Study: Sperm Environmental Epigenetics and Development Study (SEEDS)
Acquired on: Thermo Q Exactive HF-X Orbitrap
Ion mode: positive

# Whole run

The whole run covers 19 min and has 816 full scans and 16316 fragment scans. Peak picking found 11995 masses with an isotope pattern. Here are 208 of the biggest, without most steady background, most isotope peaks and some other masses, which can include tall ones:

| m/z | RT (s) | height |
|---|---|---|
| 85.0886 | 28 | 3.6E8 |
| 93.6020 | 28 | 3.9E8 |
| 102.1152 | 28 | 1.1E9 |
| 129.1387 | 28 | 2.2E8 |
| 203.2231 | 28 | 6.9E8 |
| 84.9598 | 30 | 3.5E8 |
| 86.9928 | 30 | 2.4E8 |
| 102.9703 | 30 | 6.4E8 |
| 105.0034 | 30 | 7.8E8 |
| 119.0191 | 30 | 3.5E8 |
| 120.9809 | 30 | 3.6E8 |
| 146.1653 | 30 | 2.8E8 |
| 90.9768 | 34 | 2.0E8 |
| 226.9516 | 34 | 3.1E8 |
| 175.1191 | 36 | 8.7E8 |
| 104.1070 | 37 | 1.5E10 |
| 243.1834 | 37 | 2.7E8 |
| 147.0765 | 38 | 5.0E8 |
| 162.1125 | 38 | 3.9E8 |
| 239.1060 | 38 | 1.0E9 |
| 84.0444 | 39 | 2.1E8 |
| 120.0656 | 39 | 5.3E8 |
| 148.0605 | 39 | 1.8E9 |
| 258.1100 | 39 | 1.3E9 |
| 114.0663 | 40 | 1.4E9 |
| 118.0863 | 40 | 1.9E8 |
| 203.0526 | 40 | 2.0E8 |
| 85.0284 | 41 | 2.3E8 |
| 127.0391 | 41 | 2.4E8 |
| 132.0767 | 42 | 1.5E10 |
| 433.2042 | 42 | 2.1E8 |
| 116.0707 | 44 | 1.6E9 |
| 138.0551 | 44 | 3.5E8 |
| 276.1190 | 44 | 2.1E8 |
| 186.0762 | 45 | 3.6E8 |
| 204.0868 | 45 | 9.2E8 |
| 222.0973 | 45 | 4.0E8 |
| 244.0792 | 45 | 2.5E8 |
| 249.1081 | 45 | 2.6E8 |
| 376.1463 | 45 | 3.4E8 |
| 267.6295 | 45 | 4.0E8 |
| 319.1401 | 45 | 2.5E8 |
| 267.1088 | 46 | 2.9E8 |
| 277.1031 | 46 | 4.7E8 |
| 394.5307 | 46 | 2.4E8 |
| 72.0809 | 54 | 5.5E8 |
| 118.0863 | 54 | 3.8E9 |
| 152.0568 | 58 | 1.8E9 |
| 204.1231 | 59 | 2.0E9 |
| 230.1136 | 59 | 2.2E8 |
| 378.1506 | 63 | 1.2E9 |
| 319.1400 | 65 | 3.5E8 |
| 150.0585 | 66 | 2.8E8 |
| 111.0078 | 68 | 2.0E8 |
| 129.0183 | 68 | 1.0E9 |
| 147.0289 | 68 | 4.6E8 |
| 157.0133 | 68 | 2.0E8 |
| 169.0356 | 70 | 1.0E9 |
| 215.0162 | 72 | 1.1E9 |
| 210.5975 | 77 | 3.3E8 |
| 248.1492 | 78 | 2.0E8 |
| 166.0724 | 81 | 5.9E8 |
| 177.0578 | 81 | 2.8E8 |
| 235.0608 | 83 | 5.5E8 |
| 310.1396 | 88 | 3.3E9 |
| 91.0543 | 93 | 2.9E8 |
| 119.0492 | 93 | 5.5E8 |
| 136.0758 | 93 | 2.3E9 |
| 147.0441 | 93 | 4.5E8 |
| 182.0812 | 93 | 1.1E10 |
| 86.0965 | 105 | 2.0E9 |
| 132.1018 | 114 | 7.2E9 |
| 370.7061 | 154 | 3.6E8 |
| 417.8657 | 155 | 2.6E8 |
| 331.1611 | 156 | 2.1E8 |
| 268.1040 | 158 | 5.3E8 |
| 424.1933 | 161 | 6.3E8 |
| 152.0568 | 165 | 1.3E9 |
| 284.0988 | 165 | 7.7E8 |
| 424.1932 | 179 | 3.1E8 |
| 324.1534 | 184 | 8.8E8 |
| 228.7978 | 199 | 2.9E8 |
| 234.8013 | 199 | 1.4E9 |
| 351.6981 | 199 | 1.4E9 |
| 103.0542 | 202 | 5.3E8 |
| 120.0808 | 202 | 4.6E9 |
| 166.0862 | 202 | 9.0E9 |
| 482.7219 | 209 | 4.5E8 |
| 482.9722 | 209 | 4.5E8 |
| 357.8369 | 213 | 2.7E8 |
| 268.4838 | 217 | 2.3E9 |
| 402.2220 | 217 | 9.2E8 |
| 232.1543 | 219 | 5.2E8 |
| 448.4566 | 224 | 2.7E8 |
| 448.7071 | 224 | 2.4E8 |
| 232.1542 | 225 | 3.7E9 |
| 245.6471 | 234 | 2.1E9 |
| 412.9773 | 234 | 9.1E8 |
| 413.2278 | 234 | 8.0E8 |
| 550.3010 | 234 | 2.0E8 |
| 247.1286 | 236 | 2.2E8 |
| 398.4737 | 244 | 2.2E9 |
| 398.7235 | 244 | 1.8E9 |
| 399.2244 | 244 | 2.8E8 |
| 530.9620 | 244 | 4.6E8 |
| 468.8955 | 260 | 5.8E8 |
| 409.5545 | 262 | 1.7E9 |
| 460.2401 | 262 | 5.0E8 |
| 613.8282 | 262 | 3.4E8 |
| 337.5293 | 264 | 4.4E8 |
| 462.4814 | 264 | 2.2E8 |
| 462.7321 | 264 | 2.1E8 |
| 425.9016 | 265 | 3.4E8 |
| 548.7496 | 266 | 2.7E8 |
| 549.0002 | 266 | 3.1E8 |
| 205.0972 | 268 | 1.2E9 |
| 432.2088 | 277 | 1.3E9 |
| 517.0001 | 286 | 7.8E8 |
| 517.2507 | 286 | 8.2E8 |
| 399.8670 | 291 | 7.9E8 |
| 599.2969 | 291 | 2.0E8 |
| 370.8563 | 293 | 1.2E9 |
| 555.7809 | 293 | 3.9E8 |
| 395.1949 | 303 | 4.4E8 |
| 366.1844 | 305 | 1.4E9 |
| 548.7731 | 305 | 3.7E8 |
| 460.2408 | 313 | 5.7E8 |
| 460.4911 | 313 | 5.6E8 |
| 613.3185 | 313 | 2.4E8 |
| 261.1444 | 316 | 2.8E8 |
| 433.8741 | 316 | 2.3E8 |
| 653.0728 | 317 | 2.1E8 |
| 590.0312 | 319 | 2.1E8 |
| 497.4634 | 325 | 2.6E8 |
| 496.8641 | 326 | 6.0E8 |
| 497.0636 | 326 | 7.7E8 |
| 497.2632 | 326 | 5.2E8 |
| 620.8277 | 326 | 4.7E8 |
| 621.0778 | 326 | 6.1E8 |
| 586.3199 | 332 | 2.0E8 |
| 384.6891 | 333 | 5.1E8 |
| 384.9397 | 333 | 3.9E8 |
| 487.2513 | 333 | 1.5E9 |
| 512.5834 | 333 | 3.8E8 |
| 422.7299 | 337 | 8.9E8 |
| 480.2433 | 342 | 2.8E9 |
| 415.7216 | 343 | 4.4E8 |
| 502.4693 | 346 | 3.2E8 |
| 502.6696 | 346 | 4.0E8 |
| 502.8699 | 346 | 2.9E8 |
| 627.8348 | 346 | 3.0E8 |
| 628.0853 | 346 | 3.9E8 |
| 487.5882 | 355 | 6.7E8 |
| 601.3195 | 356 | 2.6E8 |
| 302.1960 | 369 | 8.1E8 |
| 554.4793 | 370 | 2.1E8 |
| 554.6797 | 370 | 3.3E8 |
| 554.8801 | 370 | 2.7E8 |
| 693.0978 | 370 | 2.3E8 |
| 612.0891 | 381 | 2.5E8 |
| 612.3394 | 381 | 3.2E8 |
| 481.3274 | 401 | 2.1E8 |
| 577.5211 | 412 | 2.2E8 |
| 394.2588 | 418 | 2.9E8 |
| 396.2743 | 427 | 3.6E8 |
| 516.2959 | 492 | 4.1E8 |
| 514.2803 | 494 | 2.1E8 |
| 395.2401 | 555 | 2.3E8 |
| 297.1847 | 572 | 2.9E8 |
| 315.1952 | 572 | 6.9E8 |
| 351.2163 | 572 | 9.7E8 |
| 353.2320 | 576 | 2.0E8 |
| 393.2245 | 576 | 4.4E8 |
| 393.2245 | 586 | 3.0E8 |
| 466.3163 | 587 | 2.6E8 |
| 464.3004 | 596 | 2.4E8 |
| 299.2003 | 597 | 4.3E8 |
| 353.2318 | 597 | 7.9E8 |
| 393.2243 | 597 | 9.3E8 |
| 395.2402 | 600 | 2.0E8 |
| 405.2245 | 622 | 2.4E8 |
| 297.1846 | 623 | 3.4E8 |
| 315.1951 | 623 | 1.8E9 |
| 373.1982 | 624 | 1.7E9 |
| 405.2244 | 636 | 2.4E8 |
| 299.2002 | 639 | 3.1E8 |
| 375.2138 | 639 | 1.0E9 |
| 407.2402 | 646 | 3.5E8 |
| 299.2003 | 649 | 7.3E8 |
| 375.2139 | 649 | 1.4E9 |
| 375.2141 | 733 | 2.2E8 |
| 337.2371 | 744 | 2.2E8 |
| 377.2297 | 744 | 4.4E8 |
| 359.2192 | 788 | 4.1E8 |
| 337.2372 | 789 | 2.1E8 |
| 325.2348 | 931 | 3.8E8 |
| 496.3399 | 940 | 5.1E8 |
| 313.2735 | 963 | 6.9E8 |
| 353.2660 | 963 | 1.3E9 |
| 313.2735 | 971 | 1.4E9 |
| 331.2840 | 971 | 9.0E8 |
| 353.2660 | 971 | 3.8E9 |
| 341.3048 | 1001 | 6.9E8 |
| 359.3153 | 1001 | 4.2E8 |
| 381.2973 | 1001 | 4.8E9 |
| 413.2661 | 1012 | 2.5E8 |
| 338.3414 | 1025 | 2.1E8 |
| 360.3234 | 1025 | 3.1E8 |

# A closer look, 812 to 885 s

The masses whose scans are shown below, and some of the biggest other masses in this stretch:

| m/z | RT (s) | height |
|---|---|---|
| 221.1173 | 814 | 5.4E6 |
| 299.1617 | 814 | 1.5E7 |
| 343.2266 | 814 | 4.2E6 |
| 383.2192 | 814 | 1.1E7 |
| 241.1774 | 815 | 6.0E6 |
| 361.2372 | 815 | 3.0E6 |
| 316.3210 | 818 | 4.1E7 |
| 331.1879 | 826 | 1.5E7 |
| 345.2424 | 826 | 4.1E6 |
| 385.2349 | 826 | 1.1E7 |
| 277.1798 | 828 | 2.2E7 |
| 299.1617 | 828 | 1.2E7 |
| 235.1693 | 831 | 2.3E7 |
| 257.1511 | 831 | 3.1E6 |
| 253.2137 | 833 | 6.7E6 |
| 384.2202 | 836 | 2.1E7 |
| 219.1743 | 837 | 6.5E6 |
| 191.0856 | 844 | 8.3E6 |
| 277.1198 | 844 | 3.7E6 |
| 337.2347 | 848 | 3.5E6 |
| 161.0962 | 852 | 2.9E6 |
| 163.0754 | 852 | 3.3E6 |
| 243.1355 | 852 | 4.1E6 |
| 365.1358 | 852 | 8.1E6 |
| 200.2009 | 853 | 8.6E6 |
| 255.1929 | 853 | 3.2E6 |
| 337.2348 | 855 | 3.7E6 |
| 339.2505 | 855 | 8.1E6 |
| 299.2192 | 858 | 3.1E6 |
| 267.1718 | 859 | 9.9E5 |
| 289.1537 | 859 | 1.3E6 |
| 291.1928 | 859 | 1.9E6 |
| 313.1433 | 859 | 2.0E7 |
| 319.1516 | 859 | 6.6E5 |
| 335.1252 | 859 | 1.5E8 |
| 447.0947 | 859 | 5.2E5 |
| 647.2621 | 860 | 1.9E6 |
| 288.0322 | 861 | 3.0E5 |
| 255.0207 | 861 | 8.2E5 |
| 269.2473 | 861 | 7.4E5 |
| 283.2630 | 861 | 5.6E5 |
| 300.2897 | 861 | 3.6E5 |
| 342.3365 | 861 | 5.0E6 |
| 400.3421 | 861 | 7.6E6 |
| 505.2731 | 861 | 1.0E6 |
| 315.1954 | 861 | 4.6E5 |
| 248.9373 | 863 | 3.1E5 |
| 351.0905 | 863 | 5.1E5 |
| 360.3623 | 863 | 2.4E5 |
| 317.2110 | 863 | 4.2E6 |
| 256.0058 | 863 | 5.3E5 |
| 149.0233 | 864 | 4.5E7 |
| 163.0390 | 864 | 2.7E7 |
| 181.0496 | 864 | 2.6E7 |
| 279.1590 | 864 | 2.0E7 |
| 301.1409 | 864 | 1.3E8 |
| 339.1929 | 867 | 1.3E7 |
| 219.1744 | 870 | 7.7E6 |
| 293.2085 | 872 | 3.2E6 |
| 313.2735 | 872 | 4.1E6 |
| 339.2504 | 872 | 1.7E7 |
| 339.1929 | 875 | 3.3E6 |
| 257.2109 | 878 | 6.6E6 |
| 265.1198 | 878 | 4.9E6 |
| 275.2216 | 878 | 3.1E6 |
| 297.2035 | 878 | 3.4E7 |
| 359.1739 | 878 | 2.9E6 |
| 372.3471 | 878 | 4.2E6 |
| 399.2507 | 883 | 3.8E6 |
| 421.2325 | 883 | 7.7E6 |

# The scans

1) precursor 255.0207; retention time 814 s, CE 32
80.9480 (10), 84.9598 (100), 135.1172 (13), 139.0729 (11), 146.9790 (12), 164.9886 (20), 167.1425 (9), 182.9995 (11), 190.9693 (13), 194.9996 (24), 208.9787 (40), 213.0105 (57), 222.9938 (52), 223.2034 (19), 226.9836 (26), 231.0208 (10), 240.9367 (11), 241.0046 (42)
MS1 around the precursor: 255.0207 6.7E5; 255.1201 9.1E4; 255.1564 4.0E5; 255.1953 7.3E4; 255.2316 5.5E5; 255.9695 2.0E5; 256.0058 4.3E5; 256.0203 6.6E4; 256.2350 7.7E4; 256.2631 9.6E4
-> Likely calcium adduct ion: CaC6H15O6S+. Estimated probability 0.57. The spectrum may be mixed.

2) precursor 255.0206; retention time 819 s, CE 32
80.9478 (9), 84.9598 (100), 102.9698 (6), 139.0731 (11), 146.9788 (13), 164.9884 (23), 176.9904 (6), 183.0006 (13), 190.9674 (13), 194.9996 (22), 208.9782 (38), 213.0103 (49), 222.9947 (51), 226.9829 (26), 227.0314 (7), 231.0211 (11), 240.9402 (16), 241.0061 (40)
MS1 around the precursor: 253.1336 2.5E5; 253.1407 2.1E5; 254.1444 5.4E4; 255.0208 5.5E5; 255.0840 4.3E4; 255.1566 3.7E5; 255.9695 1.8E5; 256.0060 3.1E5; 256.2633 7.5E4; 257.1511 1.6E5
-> Likely calcium adduct ion: CaC6H15O6S+. Estimated probability 0.57.

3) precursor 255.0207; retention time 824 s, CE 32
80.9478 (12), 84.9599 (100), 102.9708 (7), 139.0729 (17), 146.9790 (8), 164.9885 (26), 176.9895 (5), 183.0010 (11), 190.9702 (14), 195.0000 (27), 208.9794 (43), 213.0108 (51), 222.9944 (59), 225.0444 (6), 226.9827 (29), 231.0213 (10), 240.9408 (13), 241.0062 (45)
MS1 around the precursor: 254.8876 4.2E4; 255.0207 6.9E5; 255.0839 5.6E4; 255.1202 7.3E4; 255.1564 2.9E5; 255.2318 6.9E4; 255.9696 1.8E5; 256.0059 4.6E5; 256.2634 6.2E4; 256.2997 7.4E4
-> Likely calcium adduct ion: CaC6H15O6S+. Estimated probability 0.57.

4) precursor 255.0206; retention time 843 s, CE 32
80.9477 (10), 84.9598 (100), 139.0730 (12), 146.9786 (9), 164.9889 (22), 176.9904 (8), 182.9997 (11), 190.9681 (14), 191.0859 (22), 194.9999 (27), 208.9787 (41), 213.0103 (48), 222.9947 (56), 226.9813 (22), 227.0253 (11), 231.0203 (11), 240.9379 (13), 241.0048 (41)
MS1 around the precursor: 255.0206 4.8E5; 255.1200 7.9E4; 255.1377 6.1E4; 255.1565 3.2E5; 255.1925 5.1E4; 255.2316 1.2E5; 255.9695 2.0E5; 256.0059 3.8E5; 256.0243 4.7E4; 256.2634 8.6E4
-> Likely calcium adduct ion: CaC6H15O6S+. Estimated probability 0.57. The spectrum may be mixed.

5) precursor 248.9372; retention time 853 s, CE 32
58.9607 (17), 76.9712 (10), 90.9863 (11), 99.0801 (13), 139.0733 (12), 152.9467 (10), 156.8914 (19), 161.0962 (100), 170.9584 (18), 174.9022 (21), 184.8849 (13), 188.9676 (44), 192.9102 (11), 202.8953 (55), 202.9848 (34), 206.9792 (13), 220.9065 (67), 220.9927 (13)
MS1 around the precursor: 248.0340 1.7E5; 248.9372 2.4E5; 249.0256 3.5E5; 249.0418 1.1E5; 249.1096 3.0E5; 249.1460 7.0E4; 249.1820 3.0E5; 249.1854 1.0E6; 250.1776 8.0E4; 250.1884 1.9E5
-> Likely inorganic or metal-containing ion. Estimated probability 0.80. The spectrum may be mixed.

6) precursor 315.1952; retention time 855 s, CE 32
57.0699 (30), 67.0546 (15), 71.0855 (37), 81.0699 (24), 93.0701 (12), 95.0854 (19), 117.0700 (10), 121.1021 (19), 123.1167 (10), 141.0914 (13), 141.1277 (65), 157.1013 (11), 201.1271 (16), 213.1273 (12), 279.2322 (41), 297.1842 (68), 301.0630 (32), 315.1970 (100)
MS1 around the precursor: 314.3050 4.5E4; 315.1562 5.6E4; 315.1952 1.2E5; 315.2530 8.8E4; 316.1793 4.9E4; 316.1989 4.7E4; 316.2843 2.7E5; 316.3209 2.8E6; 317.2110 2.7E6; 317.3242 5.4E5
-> Composition C20H27O3+; not identified further. Estimated probability 0.99.
Assigned peaks:
- 57.0699 C4H9+
- 67.0546 C5H7+
- 71.0855 C5H11+
- 81.0699 C6H9+
- 93.0701 C7H9+
- 95.0854 C7H11+
- 117.0700 C9H9+
- 121.1021 C9H13+
- 123.1167 C9H15+
- 141.0914 C8H13O2+
- 141.1277 C9H17O+
- 157.1013 C12H13+
- 201.1271 C14H17O+
- 213.1273 C15H17O+
- 297.1842 C20H25O2+ (loss of H2O)
- 315.1970 C20H27O3+ (precursor)
Ranked candidates for C20H28O4 [M+H-H2O]+:
- PGB3 (LMFA03010141), CCC=CCC(O)C=CC1=C(CC=CCCCC(=O)O)C(=O)CC1 (0.23)
- none of these (0.77)

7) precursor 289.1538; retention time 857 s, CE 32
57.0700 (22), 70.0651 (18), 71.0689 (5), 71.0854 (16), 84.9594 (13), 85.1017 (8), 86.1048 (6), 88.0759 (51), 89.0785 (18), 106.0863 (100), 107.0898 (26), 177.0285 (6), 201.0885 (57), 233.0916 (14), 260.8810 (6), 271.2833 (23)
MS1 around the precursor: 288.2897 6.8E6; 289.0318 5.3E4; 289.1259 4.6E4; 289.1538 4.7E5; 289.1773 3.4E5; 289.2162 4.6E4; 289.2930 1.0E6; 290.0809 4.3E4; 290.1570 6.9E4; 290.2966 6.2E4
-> Small ions: 106.0863 C4H12NO2+, 88.0759 C4H10NO+, 85.1017 C6H13+, 71.0854 C5H11+, 70.0651 C4H8N+, 57.0700 C4H9+. No formula scored well. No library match. The spectrum may be mixed.

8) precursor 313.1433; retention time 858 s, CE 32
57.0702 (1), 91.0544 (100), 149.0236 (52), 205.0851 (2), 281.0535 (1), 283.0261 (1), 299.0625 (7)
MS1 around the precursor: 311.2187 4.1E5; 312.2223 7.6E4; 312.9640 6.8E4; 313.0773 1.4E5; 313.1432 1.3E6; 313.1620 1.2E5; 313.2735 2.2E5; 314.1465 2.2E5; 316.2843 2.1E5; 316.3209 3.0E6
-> [M+H]+ of C19H20O4; probably Benzyl butyl phthalate, CCCCOC(=O)c1ccccc1C(=O)OCc1ccccc1 or a near isomer. Estimated probability 0.74. Likely class: Benzene and substituted derivatives.
Assigned peaks:
- 91.0544 C7H7+
- 149.0236 C8H5O3+

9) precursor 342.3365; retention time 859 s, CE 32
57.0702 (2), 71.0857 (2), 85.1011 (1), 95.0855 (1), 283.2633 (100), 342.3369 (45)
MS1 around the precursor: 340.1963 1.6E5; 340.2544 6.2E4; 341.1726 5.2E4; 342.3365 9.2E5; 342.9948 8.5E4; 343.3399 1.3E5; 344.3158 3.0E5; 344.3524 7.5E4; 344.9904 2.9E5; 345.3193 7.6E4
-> Tentatively hexadecanoylcholine, CCCCCCCCCCCCCCCC(=O)OCC[N+](C)(C)C or a related isomer (C21H44NO2, [M]+). Estimated probability 0.52. Likely class: Organonitrogen compounds.
Assigned peaks:
- 283.2633 C18H35O2+ (loss of C3H9N)
- 342.3369 C21H44NO2+ (precursor)
Ranked candidates for C21H44NO2 [M]+:
- hexadecanoylcholine, CCCCCCCCCCCCCCCC(=O)OCC[N+](C)(C)C (0.42)
- none of these (0.58)

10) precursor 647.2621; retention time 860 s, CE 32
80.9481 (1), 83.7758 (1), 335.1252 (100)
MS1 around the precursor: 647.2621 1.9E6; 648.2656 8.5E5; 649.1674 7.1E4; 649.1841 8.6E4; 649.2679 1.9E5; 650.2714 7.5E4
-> Best ion formula, uncertain: C38H40NaO8+. A better scan would help confirm this. Estimated probability 0.74.
Assigned peaks:
- 335.1252 C19H20NaO4+

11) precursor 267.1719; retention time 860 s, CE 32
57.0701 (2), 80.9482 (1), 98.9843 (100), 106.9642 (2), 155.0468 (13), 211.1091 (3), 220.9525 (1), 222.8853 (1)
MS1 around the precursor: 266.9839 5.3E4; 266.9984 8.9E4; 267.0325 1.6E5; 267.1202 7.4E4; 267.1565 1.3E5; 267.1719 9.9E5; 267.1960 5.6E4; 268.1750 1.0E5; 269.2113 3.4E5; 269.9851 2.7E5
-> [M+H]+ of C12H27O4P: Tributyl phosphate, CCCCOP(=O)(OCCCC)OCCCC. Estimated probability 0.91. Likely class: Organic phosphoric acids and derivatives.
Assigned peaks:
- 98.9843 H4O4P+
- 155.0468 C4H12O4P+
Ranked candidates for C12H27O4P [M+H]+:
- Tributyl phosphate, CCCCOP(=O)(OCCCC)OCCCC (0.91)
- none of these (0.09)

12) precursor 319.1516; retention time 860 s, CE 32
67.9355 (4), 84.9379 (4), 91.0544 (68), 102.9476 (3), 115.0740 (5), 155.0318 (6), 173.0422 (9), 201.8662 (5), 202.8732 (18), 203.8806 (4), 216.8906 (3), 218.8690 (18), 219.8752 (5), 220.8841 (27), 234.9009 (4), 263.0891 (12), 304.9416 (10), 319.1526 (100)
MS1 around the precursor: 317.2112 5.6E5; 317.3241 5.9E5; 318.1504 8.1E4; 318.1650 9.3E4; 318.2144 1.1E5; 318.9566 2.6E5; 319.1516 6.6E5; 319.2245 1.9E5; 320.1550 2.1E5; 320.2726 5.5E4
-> Neutral losses: C4H8 to 263.0891. Small ions: 91.0544 C7H7+. No formula scored well. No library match.

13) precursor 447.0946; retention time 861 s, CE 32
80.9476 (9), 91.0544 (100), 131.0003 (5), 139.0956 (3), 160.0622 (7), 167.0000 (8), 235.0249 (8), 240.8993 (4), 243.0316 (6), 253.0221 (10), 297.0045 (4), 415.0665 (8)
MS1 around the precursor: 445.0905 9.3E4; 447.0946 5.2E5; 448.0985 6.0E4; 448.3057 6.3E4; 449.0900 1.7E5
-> Small ions: 160.0622 C7H6N5+, 91.0544 C7H7+. No formula scored well. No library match.

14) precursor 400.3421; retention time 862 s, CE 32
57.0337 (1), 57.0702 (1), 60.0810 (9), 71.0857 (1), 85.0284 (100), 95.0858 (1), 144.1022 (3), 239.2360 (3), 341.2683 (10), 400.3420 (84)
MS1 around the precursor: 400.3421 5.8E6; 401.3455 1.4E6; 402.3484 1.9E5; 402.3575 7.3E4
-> Composition C23H46NO4+; not identified further. Estimated probability 1.00. Likely class: Fatty Acyls.
Assigned peaks:
- 60.0810 C3H10N+
- 85.0284 C4H5O2+
- 341.2683 C20H37O4+ (loss of C3H9N)
- 400.3420 C23H46NO4+ (precursor)

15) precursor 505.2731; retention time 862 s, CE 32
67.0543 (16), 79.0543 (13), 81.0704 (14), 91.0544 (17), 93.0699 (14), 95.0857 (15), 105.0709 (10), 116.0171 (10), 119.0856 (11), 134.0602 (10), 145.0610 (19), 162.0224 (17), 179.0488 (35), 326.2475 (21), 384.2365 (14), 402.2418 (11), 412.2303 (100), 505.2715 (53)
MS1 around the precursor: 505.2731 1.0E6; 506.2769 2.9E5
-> Ranked ion formulas (unconfirmed): C27H41N2O5S+, score 0.65. Under C27H41N2O5S+: assigned product ions: 412.2303 C25H34NO2S+, 402.2418 C27H32NO2+, 384.2365 C24H34NOS+, 326.2475 C22H32NO+, 162.0224 C5H8NO3S+, 145.0610 C5H9N2O3+, 134.0602 C8H8NO+, 119.0856 C9H11+, 116.0171 C4H6NOS+, 105.0709 C8H9+, 95.0857 C7H11+, 93.0699 C7H9+, 91.0544 C7H7+, 81.0704 C6H9+, 79.0543 C6H7+, 67.0543 C5H7+. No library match.

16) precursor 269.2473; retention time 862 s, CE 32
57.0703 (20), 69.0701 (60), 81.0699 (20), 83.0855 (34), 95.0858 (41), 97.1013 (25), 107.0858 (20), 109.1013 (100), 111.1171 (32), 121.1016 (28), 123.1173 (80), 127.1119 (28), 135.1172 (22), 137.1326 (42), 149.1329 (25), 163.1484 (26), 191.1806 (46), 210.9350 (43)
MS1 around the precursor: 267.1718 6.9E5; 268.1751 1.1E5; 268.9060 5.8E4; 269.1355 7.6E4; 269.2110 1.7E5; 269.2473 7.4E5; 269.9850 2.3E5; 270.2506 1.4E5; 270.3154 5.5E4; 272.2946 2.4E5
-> Composition C17H33O2+; not identified further. Estimated probability 1.00.
Assigned peaks:
- 57.0703 C4H9+
- 69.0701 C5H9+
- 81.0699 C6H9+
- 83.0855 C6H11+
- 95.0858 C7H11+
- 97.1013 C7H13+
- 107.0858 C8H11+
- 109.1013 C8H13+
- 111.1171 C8H15+
- 121.1016 C9H13+
- 123.1173 C9H15+
- 127.1119 C8H15O+
- 135.1172 C10H15+
- 137.1326 C10H17+
- 191.1806 C14H23+

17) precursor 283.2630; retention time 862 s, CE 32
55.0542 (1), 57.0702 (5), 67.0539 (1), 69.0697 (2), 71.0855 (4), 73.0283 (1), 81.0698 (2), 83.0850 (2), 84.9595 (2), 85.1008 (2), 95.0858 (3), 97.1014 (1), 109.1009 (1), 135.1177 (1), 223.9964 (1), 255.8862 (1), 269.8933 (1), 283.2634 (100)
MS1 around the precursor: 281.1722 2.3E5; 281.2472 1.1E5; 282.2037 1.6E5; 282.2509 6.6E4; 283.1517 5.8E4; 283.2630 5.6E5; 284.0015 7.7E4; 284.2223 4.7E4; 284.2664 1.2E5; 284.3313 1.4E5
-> Elutes with scan 9, whose fragments include this mass, so it may be a piece broken off in the ion source. From this scan alone: Composition C18H35O2+; not identified further. Estimated probability 1.00.
Assigned peaks:
- 55.0542 C4H7+
- 57.0702 C4H9+
- 67.0539 C5H7+
- 69.0697 C5H9+
- 71.0855 C5H11+
- 73.0283 C3H5O2+
- 81.0698 C6H9+
- 83.0850 C6H11+
- 85.1008 C6H13+
- 95.0858 C7H11+
- 97.1014 C7H13+
- 109.1009 C8H13+
- 135.1177 C10H15+
- 283.2634 C18H35O2+ (precursor)
Ranked candidates for C18H36O3 [M+H-H2O]+:
- 2-Hydroxyethyl palmitate, CCCCCCCCCCCCCCCC(=O)OCCO (0.28)
- none of these (0.72)

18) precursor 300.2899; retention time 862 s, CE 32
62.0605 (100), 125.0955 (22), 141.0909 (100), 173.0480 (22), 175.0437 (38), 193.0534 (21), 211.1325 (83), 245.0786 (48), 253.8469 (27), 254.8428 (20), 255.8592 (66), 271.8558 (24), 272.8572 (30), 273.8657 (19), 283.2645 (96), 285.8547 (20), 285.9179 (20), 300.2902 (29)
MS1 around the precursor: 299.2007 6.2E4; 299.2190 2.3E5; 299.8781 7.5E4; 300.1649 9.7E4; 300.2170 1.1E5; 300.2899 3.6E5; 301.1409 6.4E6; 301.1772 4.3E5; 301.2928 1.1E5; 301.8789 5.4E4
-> Lipid: NAE 16:0 (C18H37NO2, [M+H]+). The spectrum gives chain length, not branching or attachment site.
Assigned peaks:
- 62.0605 C2H8NO+
- 125.0955 C8H13O+
- 141.0909 C8H13O2+
- 300.2902 C18H38NO2+ (precursor)

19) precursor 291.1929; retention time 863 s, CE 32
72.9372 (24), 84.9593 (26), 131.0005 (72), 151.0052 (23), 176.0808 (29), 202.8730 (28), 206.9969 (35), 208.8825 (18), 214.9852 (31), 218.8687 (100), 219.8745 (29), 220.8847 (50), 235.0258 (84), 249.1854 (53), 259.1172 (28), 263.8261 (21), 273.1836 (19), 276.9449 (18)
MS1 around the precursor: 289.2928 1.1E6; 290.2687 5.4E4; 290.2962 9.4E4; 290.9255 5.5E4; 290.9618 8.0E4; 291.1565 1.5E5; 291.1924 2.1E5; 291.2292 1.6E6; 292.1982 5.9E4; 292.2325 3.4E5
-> Composition C16H28NaO3+; not identified further. This ion alone may not settle the call. The spectrum may be mixed.

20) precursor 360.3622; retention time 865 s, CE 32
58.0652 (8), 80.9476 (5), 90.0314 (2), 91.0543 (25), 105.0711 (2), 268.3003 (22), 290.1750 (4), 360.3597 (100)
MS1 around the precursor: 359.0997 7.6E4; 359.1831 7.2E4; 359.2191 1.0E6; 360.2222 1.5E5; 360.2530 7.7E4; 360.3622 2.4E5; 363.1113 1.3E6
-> Ranked ion formulas (unconfirmed): C25H46N+, score 0.75. Under C25H46N+: assigned ions: 268.3003 C18H38N+, 91.0543 C7H7+, 58.0652 C3H8N+. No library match.

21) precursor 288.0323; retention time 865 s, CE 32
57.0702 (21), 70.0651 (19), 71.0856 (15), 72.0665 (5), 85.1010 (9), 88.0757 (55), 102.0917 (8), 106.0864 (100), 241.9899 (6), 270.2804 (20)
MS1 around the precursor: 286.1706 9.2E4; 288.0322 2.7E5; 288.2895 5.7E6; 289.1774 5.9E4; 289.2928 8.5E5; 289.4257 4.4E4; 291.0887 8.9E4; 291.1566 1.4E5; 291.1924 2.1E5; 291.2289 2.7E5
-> Small ions: 85.1010 C6H13+, 71.0856 C5H11+, 70.0651 C4H8N+, 57.0702 C4H9+. No formula scored well. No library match. The spectrum may be mixed.

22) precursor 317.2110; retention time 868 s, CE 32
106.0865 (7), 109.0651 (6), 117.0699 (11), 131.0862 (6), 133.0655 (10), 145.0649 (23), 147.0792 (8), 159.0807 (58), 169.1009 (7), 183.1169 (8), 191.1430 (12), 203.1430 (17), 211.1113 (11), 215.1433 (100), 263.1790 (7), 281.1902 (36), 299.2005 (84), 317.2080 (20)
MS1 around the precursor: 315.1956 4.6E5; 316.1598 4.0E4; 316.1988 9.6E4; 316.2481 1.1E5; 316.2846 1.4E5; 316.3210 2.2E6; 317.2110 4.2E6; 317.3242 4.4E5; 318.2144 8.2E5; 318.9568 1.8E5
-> Composition C20H29O3+; not identified further. Estimated probability 1.00.
Assigned peaks:
- 109.0651 C7H9O+
- 117.0699 C9H9+
- 131.0862 C10H11+
- 133.0655 C9H9O+
- 145.0649 C10H9O+
- 159.0807 C11H11O+
- 169.1009 C13H13+
- 183.1169 C14H15+
- 191.1430 C13H19O+
- 203.1430 C14H19O+
- 215.1433 C15H19O+
- 263.1790 C20H23+ (loss of 3 H2O)
- 281.1902 C20H25O+ (loss of 2 H2O)
- 299.2005 C20H27O2+ (loss of H2O)
- 317.2080 C20H29O3+ (precursor)

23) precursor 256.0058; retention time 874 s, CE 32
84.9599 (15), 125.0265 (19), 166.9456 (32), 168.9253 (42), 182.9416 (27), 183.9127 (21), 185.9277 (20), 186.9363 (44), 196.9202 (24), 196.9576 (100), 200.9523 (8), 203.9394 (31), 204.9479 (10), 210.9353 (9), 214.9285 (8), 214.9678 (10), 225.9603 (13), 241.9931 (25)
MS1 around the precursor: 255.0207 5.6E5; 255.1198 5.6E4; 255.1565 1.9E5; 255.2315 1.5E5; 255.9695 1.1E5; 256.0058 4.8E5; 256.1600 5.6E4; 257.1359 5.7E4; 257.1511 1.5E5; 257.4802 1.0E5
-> Likely inorganic or metal-containing ion. Estimated probability 0.80.

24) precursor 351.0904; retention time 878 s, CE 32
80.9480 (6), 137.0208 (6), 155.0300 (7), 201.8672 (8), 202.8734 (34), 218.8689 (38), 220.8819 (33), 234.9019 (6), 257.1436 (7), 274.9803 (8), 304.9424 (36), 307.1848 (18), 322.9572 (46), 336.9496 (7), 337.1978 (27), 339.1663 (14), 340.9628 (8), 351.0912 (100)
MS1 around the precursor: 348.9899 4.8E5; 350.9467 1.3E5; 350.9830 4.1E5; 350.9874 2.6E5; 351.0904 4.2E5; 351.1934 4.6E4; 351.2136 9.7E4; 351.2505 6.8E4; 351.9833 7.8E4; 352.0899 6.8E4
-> No formula scored well. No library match. The spectrum may be mixed.

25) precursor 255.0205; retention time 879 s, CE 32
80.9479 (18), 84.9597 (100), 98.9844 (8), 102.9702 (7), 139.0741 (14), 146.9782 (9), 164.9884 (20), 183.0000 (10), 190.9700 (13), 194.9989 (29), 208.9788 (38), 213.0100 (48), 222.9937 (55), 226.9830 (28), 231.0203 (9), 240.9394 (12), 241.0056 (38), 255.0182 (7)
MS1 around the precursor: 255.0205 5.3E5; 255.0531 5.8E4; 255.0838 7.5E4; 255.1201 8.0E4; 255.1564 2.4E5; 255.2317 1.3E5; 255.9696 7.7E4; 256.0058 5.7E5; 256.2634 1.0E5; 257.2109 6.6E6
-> Likely calcium adduct ion: CaC6H15O6S+. Estimated probability 0.57. The spectrum may be mixed.

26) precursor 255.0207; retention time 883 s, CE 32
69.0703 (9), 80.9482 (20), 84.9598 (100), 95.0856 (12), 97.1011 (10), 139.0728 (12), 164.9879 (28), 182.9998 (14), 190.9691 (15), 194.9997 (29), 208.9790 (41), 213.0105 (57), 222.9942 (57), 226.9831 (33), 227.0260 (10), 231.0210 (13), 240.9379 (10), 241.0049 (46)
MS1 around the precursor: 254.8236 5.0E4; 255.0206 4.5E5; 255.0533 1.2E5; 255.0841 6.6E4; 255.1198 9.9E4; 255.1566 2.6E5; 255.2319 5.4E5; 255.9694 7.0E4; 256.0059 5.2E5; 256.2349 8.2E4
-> Likely calcium adduct ion: CaC6H15O6S+. Estimated probability 0.57. The spectrum may be mixed.

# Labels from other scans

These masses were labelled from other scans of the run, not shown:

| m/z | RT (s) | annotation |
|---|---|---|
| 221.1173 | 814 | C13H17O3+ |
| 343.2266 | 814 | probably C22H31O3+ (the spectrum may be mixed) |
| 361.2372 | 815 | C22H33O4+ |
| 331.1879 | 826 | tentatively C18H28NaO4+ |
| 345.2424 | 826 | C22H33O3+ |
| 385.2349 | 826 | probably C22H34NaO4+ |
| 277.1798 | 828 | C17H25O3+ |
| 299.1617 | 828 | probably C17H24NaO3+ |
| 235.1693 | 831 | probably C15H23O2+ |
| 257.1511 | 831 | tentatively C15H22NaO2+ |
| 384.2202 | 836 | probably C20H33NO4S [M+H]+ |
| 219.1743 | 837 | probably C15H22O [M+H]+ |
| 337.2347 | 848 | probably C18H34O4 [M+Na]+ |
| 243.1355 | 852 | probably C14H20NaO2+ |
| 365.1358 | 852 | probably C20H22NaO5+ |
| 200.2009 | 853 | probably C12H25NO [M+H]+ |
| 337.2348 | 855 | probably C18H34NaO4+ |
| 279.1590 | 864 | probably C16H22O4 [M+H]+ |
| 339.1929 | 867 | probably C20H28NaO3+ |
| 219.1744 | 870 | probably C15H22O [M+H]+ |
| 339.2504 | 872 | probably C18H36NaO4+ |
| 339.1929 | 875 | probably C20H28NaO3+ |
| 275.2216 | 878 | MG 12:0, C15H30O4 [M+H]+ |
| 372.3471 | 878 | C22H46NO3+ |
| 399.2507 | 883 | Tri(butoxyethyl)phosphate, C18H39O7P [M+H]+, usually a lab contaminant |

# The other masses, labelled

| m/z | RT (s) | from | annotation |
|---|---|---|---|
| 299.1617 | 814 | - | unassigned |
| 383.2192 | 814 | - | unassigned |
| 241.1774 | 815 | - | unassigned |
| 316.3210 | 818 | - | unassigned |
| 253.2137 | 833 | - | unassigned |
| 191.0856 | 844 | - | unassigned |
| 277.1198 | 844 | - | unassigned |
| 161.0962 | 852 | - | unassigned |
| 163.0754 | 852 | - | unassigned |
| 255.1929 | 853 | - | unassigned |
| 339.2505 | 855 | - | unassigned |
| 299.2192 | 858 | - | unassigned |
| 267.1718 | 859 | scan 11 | Tributyl phosphate, C12H27O4P [M+H]+, usually a lab contaminant |
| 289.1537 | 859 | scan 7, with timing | probably [M+Na]+ of the molecule that gives 267.1718 (Tributyl phosphate), usually a lab contaminant |
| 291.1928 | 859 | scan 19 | probably C16H28NaO3+ (the spectrum may be mixed) |
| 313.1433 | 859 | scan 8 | likely Benzyl butyl phthalate or an isomer, C19H20O4 [M+H]+, usually a lab contaminant |
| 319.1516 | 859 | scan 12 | unassigned |
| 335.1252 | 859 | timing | probably [M+Na]+ of the molecule that gives 313.1433 (likely Benzyl butyl phthalate or an isomer), usually a lab contaminant |
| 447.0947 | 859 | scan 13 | unassigned |
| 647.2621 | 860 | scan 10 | tentatively C38H40NaO8+ |
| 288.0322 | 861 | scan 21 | unassigned |
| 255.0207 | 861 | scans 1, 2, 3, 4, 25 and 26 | probably a calcium adduct ion |
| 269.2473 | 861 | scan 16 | C17H33O2+ |
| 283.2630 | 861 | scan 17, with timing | probably [M+H-NH3]+ of the molecule that gives 300.2897 (NAE 16:0) |
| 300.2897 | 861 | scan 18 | NAE 16:0, C18H37NO2 [M+H]+ |
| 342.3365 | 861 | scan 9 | tentatively hexadecanoylcholine or an isomer, C21H44NO2 [M]+ |
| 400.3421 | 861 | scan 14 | C23H46NO4+ |
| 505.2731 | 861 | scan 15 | unassigned |
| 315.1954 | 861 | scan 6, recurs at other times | C20H27O3+ (perhaps background, or a peak's tail) |
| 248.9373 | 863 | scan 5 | probably an inorganic or metal-containing ion |
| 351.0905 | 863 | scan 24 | unassigned |
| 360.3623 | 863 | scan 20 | unassigned |
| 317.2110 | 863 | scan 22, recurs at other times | C20H29O3+ (perhaps background, or a peak's tail) |
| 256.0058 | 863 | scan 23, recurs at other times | probably an inorganic or metal-containing ion (perhaps background, or a peak's tail) |
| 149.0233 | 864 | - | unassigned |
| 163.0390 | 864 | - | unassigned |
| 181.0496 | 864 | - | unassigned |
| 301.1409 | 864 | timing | probably [M+Na]+ of the molecule that gives 279.1590 (C16H22O4) |
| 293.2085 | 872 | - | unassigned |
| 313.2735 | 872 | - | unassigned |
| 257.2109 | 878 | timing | probably [M+H-H2O]+ of the molecule that gives 275.2216 (MG 12:0) |
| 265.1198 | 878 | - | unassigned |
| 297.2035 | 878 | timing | probably [M+Na]+ of the molecule that gives 275.2216 (MG 12:0) |
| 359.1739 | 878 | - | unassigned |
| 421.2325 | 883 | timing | probably [M+Na]+ of the molecule that gives 399.2507 (Tri(butoxyethyl)phosphate), usually a lab contaminant |

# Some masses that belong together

- At 859 s, 2 masses probably come from one molecule, likely Benzyl butyl phthalate or an isomer (C19H20O4), usually a lab contaminant: 313.1433 [M+H]+ and 335.1252 [M+Na]+.
- At 859 s, 2 masses probably come from one molecule, Tributyl phosphate (C12H27O4P), usually a lab contaminant: 267.1718 [M+H]+ and 289.1537 [M+Na]+.
- At 861 s, 2 masses probably come from one molecule, NAE 16:0 (C18H37NO2): 300.2897 [M+H]+ and 283.2630 [M+H-NH3]+.
- At 864 s, 2 masses probably come from one molecule, C16H22O4: 279.1590 [M+H]+ and 301.1409 [M+Na]+.
- At 878 s, 3 masses probably come from one molecule, MG 12:0 (C15H30O4): 275.2216 [M+H]+, 297.2035 [M+Na]+ and 257.2109 [M+H-H2O]+.
- At 883 s, 2 masses probably come from one molecule, Tri(butoxyethyl)phosphate (C18H39O7P), usually a lab contaminant: 399.2507 [M+H]+ and 421.2325 [M+Na]+.